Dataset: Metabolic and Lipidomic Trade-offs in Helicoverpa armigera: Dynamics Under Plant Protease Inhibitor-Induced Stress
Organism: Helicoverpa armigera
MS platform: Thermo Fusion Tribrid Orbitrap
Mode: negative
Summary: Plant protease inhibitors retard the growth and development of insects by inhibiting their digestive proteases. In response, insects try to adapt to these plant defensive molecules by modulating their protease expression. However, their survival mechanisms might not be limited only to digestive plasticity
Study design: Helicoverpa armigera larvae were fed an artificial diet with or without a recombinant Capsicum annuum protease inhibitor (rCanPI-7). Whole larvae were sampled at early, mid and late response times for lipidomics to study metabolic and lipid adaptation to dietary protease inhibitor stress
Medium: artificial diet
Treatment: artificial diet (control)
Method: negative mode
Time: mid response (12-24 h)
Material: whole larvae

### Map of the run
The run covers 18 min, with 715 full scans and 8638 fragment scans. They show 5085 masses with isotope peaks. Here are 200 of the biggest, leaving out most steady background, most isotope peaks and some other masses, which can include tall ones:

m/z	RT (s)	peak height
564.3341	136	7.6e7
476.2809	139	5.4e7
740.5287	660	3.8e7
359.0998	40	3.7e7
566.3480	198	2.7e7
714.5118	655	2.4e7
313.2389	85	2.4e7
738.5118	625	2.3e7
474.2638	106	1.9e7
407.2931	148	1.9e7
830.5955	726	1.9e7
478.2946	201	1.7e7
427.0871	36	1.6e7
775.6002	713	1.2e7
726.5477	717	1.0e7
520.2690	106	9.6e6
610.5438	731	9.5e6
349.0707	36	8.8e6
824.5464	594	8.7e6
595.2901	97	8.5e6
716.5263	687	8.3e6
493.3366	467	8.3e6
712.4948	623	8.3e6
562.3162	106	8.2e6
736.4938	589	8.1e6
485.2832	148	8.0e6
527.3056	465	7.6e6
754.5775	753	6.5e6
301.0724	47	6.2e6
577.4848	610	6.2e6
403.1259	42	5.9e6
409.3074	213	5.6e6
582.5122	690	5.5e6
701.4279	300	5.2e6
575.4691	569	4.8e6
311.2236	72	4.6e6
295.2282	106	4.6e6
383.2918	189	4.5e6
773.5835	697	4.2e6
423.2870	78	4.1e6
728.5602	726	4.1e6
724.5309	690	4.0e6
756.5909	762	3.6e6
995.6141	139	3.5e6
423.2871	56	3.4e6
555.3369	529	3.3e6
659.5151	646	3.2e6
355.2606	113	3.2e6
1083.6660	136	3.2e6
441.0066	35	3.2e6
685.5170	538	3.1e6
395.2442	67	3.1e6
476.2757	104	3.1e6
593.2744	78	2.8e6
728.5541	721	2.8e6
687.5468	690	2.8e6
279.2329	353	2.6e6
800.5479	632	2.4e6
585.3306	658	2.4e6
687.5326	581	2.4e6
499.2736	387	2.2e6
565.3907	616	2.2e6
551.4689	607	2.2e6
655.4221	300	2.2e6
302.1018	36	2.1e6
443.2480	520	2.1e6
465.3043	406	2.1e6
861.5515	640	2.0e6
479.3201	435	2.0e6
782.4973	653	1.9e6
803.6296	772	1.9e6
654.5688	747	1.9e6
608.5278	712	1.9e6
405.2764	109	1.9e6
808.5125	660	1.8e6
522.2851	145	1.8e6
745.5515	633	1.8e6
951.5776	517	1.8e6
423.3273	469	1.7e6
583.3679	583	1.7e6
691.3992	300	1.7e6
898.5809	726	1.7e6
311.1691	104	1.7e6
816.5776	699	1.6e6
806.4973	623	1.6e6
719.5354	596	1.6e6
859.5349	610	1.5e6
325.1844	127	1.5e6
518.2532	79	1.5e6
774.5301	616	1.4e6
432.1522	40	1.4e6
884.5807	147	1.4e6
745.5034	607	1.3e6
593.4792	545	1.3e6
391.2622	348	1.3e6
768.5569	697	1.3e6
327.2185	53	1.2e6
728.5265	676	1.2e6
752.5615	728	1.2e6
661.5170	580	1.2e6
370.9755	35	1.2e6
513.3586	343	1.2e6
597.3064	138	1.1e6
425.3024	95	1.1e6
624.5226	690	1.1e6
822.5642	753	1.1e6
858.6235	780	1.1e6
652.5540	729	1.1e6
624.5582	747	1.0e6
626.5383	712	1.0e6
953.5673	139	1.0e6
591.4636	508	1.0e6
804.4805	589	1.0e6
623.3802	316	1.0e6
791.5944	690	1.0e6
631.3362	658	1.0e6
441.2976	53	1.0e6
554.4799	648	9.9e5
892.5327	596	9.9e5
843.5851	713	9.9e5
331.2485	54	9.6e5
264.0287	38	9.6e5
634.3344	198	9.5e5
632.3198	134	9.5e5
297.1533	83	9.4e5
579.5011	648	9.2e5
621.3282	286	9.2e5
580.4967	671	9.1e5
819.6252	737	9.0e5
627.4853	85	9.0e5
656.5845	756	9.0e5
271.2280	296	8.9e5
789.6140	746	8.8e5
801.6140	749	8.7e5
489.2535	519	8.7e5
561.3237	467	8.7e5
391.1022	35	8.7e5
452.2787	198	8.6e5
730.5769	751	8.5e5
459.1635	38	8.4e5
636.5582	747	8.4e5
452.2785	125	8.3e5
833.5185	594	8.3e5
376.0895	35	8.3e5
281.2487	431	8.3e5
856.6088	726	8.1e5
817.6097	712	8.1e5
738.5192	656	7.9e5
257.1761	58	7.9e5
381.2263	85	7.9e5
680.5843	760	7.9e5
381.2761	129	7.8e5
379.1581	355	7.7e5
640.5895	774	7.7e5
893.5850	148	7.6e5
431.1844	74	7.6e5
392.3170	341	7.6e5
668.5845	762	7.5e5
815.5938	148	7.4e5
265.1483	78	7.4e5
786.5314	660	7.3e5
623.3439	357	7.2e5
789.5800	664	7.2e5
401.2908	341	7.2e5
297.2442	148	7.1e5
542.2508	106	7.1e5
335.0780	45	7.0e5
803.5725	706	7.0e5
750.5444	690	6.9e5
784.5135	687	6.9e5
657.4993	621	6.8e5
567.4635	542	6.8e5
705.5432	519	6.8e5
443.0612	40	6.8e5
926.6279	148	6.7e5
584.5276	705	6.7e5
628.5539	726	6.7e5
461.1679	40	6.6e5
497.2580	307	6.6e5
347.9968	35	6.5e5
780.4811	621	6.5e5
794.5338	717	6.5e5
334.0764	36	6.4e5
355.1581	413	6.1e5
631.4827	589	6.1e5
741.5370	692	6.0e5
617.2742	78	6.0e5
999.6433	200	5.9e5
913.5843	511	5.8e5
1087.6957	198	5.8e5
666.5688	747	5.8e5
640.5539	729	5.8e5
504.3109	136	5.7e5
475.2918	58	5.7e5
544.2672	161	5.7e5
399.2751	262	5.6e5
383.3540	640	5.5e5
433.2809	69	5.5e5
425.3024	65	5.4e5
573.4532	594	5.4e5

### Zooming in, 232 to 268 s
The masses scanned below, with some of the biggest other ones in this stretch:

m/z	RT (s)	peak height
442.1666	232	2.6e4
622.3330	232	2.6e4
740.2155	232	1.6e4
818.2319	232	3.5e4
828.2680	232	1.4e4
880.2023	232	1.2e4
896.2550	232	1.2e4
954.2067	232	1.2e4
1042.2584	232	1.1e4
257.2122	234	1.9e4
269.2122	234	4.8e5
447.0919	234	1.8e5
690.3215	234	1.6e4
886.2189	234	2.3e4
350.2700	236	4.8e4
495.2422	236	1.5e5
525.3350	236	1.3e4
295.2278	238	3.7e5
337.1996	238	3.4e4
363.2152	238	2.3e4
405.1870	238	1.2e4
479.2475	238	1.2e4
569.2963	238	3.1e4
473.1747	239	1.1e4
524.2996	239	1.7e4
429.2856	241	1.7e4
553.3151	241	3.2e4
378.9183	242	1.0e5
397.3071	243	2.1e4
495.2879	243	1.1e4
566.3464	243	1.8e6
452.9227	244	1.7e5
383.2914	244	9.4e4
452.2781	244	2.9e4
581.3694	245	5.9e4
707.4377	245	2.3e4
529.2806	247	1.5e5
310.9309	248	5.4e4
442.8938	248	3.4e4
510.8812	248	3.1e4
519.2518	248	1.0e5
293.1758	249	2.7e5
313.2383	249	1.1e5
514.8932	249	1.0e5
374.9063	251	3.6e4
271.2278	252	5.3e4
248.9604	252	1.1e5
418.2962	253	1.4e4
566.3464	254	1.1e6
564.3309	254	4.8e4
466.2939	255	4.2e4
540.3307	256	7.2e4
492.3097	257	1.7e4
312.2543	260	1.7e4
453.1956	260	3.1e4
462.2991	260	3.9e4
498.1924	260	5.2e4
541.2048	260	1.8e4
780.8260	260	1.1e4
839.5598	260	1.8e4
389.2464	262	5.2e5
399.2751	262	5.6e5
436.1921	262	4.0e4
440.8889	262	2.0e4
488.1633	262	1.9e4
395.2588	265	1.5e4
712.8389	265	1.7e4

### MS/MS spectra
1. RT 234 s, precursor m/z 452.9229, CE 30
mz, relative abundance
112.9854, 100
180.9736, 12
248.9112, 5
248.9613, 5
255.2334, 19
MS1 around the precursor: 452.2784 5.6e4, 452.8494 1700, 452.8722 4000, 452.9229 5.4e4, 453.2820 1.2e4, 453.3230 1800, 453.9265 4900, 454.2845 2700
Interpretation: Likely inorganic or metal-containing ion. Estimated probability 0.80.

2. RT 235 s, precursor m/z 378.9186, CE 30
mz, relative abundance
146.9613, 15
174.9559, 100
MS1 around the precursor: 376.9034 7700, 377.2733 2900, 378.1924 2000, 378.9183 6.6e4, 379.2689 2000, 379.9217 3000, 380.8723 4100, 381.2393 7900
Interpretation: Likely inorganic or metal-containing ion. Estimated probability 0.65.

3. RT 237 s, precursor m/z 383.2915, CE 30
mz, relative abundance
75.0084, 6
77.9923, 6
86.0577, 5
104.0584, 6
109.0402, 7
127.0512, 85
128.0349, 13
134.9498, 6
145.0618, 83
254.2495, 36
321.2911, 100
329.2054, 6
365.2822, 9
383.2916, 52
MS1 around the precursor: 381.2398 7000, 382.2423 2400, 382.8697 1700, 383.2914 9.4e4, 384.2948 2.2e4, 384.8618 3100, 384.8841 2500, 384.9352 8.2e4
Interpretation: [M-H]- of C21H40N2O4; probably Gln-C16:0, CCCCCCCCCCCCCCCC(=O)NC(CCC(N)=O)C(=O)O or a near isomer. Estimated probability 0.85. Class: Carboxylic acids and derivatives.
Fragment ions: 383.2916: precursor; 365.2822: C21H37N2O3- (H2O lost); 321.2911: C20H37N2O- (CH2O3 lost); 254.2495: C16H32NO- (C5H7NO3 lost); 145.0618: C5H9N2O3-; 128.0349: C5H6NO3-; 127.0512: C5H7N2O2-; 109.0402: C5H5N2O-; 75.0084: C2H3O3-

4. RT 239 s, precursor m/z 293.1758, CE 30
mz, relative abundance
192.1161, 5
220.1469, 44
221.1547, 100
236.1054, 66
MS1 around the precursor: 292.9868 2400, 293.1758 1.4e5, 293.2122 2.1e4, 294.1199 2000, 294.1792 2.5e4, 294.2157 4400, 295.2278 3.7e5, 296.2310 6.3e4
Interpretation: Level 4: C17H25O4-.
Fragment ions: 236.1054: C13H16O4-•; 221.1547: C14H21O2- (C3H4O2 lost); 220.1469: C14H20O2-•

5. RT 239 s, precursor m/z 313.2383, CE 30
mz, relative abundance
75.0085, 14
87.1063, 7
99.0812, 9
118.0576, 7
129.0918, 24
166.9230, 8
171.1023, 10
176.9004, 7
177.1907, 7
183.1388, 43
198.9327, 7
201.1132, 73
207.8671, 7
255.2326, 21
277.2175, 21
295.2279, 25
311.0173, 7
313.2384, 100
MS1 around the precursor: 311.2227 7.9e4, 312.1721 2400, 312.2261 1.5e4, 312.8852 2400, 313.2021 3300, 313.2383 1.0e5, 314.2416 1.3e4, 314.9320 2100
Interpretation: The ion is C18H33O4-. Estimated probability 1.00. Class: Fatty Acyls.
Fragment ions: 313.2384: precursor; 295.2279: C18H31O3- (H2O lost); 277.2175: C18H29O2- (2 H2O lost); 255.2326: C16H31O2- (C2H2O2 lost); 201.1132: C10H17O4- (C8H16 lost); 183.1388: C11H19O2- (C7H14O2 lost); 171.1023: C9H15O3- (C9H18O lost); 129.0918: C7H13O2- (C11H20O2 lost); 99.0812: C6H11O-; 75.0085: C2H3O3-

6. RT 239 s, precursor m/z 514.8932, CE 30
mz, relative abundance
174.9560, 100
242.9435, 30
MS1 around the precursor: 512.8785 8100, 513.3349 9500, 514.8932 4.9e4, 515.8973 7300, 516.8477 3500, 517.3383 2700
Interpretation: Likely inorganic or metal-containing ion. Estimated probability 0.65.

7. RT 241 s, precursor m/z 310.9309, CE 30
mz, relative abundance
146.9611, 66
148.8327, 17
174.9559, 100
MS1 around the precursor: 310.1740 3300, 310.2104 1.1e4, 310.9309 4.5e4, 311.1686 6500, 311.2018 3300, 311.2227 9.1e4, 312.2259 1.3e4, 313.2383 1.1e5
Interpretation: Likely inorganic or metal-containing ion. Estimated probability 0.65. The spectrum may be mixed.

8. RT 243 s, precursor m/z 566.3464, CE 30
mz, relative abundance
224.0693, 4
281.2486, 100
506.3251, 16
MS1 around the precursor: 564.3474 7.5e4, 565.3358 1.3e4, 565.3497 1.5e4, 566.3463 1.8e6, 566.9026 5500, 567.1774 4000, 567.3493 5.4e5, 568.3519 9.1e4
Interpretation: Ion C27H53NO9P-, likely [M+HCOO]- of C26H52NO7P; structure open. Estimated probability 0.99. Class: Glycerophospholipids.
Fragment ions: 506.3251: C25H49NO7P- (C2H4O2 lost); 281.2486: C18H33O2-; 224.0693: C7H15NO5P-

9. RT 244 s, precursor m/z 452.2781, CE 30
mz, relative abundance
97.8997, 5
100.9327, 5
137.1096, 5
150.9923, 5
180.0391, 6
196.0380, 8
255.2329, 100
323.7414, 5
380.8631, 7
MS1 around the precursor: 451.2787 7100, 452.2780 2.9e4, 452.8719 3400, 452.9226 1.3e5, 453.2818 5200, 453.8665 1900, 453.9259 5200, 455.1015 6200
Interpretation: Fragments are those of a lysophosphatidylethanolamine. Mass fits LPE 16:0, C21H44NO7P, as [M-H]-.
Fragment ions: 255.2329: C16H31O2- (C5H12NO5P lost); 196.0380: C5H11NO5P-

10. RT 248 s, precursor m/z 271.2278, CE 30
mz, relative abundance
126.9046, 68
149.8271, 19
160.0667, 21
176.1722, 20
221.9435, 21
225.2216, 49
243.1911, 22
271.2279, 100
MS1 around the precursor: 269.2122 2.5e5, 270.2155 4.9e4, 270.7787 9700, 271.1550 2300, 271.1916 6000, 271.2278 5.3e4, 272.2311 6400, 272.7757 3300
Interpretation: Tentative composition C16H31O3-. Some main peaks are unassigned, so the spectrum may be mixed.

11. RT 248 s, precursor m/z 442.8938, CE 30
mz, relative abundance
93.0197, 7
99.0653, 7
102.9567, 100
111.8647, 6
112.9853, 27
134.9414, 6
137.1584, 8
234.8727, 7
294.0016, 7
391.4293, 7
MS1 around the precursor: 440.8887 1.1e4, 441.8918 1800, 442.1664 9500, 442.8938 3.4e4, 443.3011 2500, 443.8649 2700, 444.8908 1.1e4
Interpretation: Likely inorganic or metal-containing ion. Estimated probability 0.65.

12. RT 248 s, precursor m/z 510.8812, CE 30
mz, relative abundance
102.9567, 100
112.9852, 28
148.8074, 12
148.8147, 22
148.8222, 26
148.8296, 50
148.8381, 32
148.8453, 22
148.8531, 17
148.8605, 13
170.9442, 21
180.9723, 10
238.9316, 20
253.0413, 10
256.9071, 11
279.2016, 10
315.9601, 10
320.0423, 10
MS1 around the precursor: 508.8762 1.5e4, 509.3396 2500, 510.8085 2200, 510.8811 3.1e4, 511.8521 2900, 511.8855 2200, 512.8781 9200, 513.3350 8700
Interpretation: Likely inorganic or metal-containing ion. Estimated probability 0.80.

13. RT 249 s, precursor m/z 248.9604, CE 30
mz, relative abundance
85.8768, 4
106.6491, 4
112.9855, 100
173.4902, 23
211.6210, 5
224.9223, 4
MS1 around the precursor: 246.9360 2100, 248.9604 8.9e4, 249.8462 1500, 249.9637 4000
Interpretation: Likely inorganic or metal-containing ion. This scan alone may not settle the call. Estimated probability 0.78.

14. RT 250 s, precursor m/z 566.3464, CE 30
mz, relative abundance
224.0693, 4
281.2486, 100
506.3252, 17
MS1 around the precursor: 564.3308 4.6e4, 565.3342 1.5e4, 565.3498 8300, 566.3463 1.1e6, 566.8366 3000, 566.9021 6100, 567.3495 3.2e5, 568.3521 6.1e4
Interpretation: Ion C27H53NO9P-, likely [M+HCOO]- of C26H52NO7P; structure open. Estimated probability 0.99. Class: Glycerophospholipids.
Fragment ions: 506.3252: C25H49NO7P- (C2H4O2 lost); 281.2486: C18H33O2-; 224.0693: C7H15NO5P-

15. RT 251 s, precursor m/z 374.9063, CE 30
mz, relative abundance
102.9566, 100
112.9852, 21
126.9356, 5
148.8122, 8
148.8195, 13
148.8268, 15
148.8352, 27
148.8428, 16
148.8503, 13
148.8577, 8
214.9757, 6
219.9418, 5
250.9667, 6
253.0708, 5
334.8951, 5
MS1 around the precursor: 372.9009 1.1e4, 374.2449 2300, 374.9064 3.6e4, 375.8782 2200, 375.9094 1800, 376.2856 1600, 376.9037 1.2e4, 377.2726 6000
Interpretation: Likely inorganic or metal-containing ion. Estimated probability 0.80.

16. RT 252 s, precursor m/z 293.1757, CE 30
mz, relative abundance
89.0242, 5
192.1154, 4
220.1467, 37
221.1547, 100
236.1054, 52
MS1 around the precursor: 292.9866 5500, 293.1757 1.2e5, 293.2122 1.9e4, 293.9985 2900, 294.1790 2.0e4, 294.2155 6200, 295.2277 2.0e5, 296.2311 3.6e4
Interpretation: Formula only (level 4): ion C17H25O4-; adduct uncertain.
Fragment ions: 236.1054: C13H16O4-•; 221.1547: C14H21O2- (C3H4O2 lost); 220.1467: C14H20O2-•; 89.0242: C3H5O3-

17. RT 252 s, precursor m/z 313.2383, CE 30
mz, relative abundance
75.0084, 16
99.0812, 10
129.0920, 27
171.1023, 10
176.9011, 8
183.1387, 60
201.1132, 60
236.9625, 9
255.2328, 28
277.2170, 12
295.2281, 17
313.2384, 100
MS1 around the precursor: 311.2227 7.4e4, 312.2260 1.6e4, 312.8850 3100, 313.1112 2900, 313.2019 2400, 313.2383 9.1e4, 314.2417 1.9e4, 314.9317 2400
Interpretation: The ion is C18H33O4-. Estimated probability 1.00. Class: Fatty Acyls.
Fragment ions: 313.2384: precursor; 295.2281: C18H31O3- (H2O lost); 277.2170: C18H29O2- (2 H2O lost); 255.2328: C16H31O2- (C2H2O2 lost); 201.1132: C10H17O4- (C8H16 lost); 183.1387: C11H19O2- (C7H14O2 lost); 171.1023: C9H15O3- (C9H18O lost); 129.0920: C7H13O2- (C11H20O2 lost); 99.0812: C6H11O-; 75.0084: C2H3O3-

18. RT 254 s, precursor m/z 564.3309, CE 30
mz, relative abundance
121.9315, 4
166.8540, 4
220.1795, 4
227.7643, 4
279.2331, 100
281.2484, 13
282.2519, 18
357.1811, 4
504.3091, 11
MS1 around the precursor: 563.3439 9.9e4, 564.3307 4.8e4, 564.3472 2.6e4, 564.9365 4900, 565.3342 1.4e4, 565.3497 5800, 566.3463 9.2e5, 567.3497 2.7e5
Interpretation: Fragments are those of a lysophosphatidylcholine. Mass fits LPC 18:2, C26H50NO7P, as [M+HCOO]-.
Fragment ions: 504.3091: C25H47NO7P- (C2H4O2 lost); 281.2484: C18H33O2-; 279.2331: C18H31O2-

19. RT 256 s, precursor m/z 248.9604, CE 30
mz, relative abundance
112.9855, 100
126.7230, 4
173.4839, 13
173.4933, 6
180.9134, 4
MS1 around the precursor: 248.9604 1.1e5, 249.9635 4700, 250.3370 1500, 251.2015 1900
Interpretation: Likely inorganic or metal-containing ion. This scan alone may not settle the call. Estimated probability 0.78.

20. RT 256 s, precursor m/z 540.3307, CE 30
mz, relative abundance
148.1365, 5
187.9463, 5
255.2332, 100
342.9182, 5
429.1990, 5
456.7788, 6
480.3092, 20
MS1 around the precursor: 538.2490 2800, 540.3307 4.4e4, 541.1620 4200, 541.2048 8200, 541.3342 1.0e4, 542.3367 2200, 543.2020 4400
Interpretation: Level 3: LPC 16:0 | C24H50NO7P | [M+HCOO]-. The spectrum gives chain length, not branching or attachment site.
Fragment ions: 480.3092: C23H47NO7P- (C2H4O2 lost); 255.2332: C16H31O2-

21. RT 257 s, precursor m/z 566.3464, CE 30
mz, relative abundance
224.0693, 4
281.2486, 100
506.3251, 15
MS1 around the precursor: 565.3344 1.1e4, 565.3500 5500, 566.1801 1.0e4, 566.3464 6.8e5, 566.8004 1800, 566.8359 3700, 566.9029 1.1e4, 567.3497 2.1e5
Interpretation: Ion C27H53NO9P-, likely [M+HCOO]- of C26H52NO7P; structure open. Estimated probability 0.99. Class: Glycerophospholipids.
Fragment ions: 506.3251: C25H49NO7P- (C2H4O2 lost); 281.2486: C18H33O2-; 224.0693: C7H15NO5P-

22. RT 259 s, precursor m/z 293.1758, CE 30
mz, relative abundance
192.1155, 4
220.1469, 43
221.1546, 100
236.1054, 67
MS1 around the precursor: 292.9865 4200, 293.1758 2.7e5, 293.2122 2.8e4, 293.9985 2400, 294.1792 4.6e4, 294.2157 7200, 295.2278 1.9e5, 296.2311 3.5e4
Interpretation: The ion is best explained as C17H25O4-.
Fragment ions: 236.1054: C13H16O4-•; 221.1546: C14H21O2- (C3H4O2 lost); 220.1469: C14H20O2-•

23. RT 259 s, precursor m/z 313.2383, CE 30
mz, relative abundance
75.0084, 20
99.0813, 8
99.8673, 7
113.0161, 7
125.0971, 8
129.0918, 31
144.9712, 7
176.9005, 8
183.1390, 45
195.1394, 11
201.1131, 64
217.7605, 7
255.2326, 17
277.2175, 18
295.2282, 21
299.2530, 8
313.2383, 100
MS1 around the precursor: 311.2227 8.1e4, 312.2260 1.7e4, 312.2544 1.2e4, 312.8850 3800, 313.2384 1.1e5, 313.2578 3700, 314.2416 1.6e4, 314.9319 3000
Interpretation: The ion is C18H33O4-. Estimated probability 1.00. Class: Fatty Acyls.
Fragment ions: 313.2383: precursor; 295.2282: C18H31O3- (H2O lost); 277.2175: C18H29O2- (2 H2O lost); 255.2326: C16H31O2- (C2H2O2 lost); 201.1131: C10H17O4- (C8H16 lost); 195.1394: C12H19O2- (C6H14O2 lost); 183.1390: C11H19O2- (C7H14O2 lost); 129.0918: C7H13O2- (C11H20O2 lost); 125.0971: C8H13O- (C10H20O3 lost); 99.0813: C6H11O-; 75.0084: C2H3O3-

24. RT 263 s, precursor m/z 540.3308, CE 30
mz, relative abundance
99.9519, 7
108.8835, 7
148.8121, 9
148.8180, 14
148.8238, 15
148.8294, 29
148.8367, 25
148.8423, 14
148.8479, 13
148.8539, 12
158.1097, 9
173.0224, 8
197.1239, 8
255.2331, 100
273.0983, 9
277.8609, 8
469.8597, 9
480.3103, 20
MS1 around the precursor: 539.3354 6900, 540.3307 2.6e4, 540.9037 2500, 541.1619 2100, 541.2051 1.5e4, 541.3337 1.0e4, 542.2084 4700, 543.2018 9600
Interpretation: Fragments are those of a lysophosphatidylcholine. Mass fits LPC 16:0, C24H50NO7P, as [M+HCOO]-. Branching and the place of the chain on the backbone are not determined.
Fragment ions: 480.3103: C23H47NO7P- (C2H4O2 lost); 255.2331: C16H31O2-; 173.0224: C3H10O6P-

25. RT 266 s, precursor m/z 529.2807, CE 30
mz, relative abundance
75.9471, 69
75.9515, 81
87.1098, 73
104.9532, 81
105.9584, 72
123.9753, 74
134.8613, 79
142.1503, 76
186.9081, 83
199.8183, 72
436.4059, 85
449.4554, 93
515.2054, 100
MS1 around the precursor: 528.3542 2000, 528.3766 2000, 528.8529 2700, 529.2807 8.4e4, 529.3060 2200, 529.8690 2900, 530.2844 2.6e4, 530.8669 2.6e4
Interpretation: Tentative composition C30H41O8-. This scan alone may not settle the call. Some main peaks are unassigned, so the spectrum may be mixed.

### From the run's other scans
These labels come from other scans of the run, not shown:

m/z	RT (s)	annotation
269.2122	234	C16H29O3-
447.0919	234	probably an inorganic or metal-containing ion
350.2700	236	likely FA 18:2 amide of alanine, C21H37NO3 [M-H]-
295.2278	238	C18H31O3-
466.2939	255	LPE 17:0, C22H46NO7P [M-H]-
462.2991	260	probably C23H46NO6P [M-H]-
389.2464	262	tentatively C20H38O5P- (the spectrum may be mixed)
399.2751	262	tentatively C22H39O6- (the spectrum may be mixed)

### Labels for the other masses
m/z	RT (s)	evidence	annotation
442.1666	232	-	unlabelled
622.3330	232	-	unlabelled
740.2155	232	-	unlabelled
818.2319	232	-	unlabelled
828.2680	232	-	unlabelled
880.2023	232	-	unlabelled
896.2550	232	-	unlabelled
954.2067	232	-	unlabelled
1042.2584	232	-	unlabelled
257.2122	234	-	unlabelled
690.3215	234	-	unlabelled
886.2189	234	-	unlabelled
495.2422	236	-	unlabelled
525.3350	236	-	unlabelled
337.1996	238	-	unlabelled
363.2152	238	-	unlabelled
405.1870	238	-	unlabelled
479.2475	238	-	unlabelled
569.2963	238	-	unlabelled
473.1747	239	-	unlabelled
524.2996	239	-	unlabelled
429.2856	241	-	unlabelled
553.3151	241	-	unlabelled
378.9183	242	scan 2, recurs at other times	probably an inorganic or metal-containing ion (perhaps background, or a peak's tail)
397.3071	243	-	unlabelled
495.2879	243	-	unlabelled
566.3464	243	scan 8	probably C26H52NO7P [M+HCOO]-
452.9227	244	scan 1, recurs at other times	probably an inorganic or metal-containing ion (perhaps background, or a peak's tail)
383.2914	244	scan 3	likely Gln-C16:0 or an isomer, C21H40N2O4 [M-H]-
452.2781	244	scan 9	LPE 16:0, C21H44NO7P [M-H]-
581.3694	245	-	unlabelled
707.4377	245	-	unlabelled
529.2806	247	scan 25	tentatively C30H41O8- (the spectrum may be mixed)
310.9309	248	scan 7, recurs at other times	probably an inorganic or metal-containing ion (perhaps background, or a peak's tail)
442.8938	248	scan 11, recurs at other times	probably an inorganic or metal-containing ion (perhaps background, or a peak's tail)
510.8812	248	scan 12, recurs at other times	probably an inorganic or metal-containing ion (perhaps background, or a peak's tail)
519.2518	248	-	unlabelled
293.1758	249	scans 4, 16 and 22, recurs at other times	C17H25O4- (perhaps background, or a peak's tail)
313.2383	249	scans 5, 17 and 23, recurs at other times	C18H33O4- (perhaps background, or a peak's tail)
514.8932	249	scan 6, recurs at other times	probably an inorganic or metal-containing ion (perhaps background, or a peak's tail)
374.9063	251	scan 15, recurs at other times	probably an inorganic or metal-containing ion (perhaps background, or a peak's tail)
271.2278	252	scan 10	tentatively C16H31O3- (the spectrum may be mixed)
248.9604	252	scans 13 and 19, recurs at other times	probably an inorganic or metal-containing ion (perhaps background, or a peak's tail)
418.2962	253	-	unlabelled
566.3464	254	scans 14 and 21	probably C26H52NO7P [M+HCOO]-
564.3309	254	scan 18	LPC 18:2, C26H50NO7P [M+HCOO]-
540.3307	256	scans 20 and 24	LPC 16:0, C24H50NO7P [M+HCOO]-
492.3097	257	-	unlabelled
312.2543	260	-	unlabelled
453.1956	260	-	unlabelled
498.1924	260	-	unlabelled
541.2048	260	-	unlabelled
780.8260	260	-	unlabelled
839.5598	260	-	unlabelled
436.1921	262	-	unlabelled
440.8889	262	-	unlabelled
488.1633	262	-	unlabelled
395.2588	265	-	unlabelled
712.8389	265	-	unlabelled